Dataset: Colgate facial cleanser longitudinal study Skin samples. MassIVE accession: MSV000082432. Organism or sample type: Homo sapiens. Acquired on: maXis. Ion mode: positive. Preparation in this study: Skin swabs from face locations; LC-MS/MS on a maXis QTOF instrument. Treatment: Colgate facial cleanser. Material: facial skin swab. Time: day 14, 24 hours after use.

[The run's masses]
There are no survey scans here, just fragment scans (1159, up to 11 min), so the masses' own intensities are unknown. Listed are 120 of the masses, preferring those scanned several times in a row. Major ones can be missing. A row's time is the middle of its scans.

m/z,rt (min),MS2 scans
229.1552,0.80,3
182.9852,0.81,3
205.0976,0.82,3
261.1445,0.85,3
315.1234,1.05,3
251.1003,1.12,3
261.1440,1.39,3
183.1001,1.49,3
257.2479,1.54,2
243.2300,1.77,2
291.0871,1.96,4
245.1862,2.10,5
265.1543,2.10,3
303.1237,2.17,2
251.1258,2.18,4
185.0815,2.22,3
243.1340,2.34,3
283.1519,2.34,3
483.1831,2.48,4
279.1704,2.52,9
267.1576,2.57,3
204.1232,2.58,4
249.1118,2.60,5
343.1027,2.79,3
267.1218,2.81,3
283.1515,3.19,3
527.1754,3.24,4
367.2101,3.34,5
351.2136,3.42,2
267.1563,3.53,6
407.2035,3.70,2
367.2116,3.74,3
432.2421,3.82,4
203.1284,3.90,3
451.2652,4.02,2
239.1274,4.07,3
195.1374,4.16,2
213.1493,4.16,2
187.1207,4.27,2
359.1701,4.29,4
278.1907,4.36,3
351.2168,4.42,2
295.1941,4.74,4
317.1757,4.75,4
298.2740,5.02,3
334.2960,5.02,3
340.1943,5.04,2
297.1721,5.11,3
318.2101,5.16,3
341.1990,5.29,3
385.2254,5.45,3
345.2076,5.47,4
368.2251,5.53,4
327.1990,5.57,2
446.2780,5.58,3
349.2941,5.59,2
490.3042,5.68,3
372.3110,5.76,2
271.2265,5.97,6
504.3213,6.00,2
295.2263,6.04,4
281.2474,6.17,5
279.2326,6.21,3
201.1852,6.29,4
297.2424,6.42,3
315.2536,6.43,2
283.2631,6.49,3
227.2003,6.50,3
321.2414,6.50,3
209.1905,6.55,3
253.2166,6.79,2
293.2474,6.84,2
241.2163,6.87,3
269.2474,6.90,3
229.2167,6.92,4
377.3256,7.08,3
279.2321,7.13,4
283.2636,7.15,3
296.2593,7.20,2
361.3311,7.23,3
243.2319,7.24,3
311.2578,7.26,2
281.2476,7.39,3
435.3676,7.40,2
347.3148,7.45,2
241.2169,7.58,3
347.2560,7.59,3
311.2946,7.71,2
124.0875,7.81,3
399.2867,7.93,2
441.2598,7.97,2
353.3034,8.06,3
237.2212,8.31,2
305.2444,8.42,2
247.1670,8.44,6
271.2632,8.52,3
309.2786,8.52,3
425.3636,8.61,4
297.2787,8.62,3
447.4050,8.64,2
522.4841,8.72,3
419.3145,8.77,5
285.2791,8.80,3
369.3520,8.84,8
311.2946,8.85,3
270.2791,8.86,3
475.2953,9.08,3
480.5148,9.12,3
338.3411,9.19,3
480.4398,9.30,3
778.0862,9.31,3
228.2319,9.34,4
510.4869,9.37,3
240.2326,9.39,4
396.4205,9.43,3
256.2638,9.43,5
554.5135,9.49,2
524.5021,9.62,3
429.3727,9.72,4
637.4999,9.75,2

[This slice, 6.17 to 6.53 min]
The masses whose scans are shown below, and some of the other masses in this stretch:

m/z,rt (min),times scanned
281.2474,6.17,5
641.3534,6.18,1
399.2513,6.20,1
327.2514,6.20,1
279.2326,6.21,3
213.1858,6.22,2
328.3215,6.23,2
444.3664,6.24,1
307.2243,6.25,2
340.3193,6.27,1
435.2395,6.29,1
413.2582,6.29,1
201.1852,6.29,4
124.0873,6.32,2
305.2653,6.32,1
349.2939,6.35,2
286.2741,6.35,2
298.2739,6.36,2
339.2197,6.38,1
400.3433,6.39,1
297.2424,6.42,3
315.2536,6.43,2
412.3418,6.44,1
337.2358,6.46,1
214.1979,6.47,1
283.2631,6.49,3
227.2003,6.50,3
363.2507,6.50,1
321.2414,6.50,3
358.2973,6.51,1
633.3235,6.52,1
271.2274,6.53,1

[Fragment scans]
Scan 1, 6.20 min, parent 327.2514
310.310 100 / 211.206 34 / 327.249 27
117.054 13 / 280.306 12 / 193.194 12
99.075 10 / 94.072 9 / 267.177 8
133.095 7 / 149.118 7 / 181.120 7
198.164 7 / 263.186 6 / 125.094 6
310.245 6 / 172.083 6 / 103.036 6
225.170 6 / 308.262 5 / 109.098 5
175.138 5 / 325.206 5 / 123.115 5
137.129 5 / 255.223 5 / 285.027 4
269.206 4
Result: Best ion formula, uncertain: C19H35O4+. A better scan would help confirm this. Much of the strong signal is not assigned to this ion.

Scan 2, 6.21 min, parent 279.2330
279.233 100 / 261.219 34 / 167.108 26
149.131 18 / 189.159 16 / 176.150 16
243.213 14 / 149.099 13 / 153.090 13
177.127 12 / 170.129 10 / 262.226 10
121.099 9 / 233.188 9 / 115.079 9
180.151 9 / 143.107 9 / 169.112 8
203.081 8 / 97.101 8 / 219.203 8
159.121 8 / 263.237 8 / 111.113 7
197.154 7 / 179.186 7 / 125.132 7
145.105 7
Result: Best ion formula, uncertain: C18H31O2+.

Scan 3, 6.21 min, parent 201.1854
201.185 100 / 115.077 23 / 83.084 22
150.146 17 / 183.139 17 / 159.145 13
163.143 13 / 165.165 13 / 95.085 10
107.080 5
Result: The ion is C12H25O2+. A better scan would help confirm this.

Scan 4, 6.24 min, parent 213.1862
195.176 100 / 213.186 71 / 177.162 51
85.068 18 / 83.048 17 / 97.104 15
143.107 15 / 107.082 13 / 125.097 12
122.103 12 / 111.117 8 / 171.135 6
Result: The ion is C13H25O2+. A better scan would help confirm this.

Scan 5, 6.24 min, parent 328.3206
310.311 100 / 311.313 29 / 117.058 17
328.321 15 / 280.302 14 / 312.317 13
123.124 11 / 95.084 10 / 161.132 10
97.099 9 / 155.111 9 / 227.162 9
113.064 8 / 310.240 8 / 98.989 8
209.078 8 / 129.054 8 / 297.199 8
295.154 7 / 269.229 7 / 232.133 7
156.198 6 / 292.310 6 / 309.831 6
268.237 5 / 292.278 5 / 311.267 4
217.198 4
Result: Likely formula C20H41NO2 ([M+H]+, ion C20H42NO2+). (p = 0.83).
Annotated peaks:
  95.084 = C7H11+
  161.132 = C12H17+
  310.311 = C20H40NO+ (H2O lost)
  328.321 = C20H42NO2+ (precursor)

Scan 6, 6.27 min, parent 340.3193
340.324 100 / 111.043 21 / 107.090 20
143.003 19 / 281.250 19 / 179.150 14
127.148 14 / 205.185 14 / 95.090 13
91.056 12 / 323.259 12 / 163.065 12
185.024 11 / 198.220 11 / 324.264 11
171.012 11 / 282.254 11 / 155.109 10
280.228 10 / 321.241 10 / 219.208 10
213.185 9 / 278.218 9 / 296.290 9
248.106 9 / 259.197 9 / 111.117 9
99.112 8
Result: Best ion formula, uncertain: C21H42NO2+.

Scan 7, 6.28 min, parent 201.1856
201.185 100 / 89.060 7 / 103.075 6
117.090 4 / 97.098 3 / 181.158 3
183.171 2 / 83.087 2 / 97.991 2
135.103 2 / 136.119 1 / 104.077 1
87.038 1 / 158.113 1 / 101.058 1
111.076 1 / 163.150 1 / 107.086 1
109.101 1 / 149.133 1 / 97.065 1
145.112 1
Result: The ion is C12H25O2+. (p = 0.98). Likely class: Fatty Acyls. A better scan would help confirm this.
Annotated peaks:
  97.065 = C6H9O+
  103.075 = C5H11O2+ (C7H14 lost)
  107.086 = C8H11+
  109.101 = C8H13+
  117.090 = C6H13O2+ (C6H12 lost)
  149.133 = C11H17+
  201.185 = C12H25O2+ (precursor)

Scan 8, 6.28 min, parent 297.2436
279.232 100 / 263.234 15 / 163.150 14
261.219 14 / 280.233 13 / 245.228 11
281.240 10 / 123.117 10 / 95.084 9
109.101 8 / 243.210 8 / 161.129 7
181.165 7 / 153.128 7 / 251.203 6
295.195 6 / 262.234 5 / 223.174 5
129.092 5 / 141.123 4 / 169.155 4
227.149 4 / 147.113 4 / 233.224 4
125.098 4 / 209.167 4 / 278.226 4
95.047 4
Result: The ion is C18H33O3+. (p = 0.98).
Annotated peaks:
  109.101 = C8H13+
  123.117 = C9H15+
  129.092 = C7H13O2+
  153.128 = C10H17O+
  243.210 = C18H27+ (3 H2O lost)
  261.219 = C18H29O+ (2 H2O lost)
  279.232 = C18H31O2+ (H2O lost)

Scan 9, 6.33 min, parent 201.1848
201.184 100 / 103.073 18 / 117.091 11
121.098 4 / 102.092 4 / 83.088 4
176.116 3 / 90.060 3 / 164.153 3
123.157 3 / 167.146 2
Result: Best ion formula, uncertain: C12H25O2+.

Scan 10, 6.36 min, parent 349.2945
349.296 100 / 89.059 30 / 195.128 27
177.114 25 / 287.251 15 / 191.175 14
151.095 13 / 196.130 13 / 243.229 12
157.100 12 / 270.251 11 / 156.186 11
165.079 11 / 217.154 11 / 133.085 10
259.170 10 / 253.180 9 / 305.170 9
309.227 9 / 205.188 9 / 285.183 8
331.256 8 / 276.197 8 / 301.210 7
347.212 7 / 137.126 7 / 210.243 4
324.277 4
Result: The ion is C19H41O5+. A better scan would help confirm this.

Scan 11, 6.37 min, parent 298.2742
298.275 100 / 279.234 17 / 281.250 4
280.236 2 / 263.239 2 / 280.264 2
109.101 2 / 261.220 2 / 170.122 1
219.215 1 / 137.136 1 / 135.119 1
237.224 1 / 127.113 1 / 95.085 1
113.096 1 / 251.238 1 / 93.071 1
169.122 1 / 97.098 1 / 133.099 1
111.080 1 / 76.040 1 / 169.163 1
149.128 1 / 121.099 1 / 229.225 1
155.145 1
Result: Likely formula C18H35NO2 ([M+H]+, ion C18H36NO2+).

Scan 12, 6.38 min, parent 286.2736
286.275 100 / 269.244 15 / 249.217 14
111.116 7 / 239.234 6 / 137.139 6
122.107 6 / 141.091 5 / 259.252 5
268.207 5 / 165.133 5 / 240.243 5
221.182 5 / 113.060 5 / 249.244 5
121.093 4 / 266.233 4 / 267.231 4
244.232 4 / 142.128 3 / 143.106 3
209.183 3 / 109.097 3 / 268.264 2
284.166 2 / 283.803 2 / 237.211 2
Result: Best ion formula, uncertain: C17H36NO2+.

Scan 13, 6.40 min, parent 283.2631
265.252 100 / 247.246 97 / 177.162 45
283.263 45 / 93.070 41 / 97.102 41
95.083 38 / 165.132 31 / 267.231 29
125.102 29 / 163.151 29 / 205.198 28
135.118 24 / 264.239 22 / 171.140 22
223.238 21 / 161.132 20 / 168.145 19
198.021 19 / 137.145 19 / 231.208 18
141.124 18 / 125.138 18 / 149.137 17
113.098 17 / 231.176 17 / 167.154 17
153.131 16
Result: The ion is C18H35O2+. Much of the strong signal is not assigned to this ion.

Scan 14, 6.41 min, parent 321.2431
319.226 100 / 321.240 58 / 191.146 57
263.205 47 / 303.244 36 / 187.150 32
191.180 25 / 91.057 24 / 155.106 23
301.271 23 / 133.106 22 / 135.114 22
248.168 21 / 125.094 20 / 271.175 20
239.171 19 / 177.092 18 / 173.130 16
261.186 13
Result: The ion is C20H33O3+. A better scan would help confirm this.

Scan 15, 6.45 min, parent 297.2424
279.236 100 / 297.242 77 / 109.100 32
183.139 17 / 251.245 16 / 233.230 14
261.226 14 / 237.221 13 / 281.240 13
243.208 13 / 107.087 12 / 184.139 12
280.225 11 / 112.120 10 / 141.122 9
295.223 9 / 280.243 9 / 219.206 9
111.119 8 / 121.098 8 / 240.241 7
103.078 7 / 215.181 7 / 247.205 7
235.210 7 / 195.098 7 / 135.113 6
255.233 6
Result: The ion is C18H33O3+.

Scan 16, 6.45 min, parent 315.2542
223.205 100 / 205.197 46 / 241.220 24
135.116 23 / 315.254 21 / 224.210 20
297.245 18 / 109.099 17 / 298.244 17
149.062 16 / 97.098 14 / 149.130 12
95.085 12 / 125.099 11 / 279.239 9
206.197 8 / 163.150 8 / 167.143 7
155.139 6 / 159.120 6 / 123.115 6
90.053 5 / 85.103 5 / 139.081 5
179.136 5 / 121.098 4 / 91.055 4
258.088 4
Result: The ion is C18H35O4+. A better scan would help confirm this.

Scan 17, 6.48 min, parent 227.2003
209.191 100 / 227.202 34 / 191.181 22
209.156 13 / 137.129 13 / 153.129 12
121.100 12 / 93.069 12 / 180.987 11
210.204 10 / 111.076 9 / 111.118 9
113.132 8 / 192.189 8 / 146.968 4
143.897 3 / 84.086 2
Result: Likely formula C14H26O2 ([M+H]+, ion C14H27O2+). (p = 0.90).
Annotated peaks:
  93.069 = C7H9+
  111.118 = C8H15+
  113.132 = C8H17+
  121.100 = C9H13+
  209.191 = C14H25O+ (H2O lost)
  227.202 = C14H27O2+ (precursor)

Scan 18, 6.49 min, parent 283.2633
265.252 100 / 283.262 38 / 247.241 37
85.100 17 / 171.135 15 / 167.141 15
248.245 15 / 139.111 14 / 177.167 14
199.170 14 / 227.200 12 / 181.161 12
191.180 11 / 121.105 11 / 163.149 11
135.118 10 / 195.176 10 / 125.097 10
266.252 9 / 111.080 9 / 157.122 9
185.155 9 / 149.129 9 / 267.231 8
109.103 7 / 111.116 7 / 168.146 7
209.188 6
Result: The ion is C18H35O2+. (p = 1.00).
Annotated peaks:
  85.100 = C6H13+
  111.080 = C7H11O+
  111.116 = C8H15+
  125.097 = C8H13O+
  135.118 = C10H15+
  139.111 = C9H15O+
  157.122 = C9H17O2+
  195.176 = C13H23O+ (C5H12O lost)
  199.170 = C12H23O2+ (C6H12 lost)
  227.200 = C14H27O2+ (C4H8 lost)
  247.241 = C18H31+ (2 H2O lost)
  265.252 = C18H33O+ (H2O lost)
  267.231 = C17H31O2+ (CH4 lost)
  283.262 = C18H35O2+ (precursor)

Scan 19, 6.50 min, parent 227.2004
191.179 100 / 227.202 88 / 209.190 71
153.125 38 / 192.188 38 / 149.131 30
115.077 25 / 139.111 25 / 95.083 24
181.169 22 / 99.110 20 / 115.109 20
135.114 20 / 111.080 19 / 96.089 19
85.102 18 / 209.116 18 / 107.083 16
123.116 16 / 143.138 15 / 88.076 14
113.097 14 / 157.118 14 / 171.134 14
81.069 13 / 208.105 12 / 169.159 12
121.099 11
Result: Likely formula C14H26O2 ([M+H]+, ion C14H27O2+).

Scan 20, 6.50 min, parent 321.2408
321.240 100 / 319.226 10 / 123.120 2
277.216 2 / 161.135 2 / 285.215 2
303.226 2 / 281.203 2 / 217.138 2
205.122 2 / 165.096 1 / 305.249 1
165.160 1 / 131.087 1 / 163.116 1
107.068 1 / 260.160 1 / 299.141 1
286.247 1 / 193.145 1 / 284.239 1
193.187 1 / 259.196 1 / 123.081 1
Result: Best ion formula, uncertain: C18H34NaO3+. Another ion of the same compound would help confirm this.

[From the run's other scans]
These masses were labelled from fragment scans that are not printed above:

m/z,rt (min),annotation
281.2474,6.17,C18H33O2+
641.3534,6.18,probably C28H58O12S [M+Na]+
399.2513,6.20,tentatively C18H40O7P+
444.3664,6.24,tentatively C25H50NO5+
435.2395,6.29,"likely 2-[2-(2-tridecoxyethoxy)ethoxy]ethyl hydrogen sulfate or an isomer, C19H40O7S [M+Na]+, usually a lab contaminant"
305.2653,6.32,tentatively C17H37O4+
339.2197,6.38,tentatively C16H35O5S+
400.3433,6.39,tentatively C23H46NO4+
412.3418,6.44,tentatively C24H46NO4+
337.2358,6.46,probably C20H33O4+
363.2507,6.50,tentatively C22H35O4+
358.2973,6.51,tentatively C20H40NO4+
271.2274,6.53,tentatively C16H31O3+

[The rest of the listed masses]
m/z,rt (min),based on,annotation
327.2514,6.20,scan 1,tentatively C19H35O4+ (the spectrum may be mixed)
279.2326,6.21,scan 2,tentatively C18H31O2+
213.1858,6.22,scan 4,probably C13H25O2+
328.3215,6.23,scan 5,probably C20H41NO2 [M+H]+
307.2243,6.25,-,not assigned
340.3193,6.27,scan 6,tentatively C21H42NO2+
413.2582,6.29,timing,"probably [M+H]+ of the molecule that gives 435.2395 (C19H40O7S), usually a lab contaminant"
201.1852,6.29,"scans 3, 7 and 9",probably C12H25O2+
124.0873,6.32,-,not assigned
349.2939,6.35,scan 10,probably C19H41O5+
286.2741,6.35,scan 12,tentatively C17H36NO2+
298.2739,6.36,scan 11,probably C18H35NO2 [M+H]+
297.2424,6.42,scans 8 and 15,C18H33O3+
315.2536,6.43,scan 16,probably C18H35O4+
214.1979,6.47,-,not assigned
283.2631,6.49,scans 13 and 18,probably C18H35O2+ (the spectrum may be mixed)
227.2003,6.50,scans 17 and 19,probably C14H26O2 [M+H]+
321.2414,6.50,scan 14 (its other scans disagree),probably C20H33O3+
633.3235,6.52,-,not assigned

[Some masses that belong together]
- At 6.29 min, 2 masses probably come from one molecule, likely 2-[2-(2-tridecoxyethoxy)ethoxy]ethyl hydrogen sulfate or an isomer (C19H40O7S), usually a lab contaminant: 435.2395 [M+Na]+ and 413.2582 [M+H]+.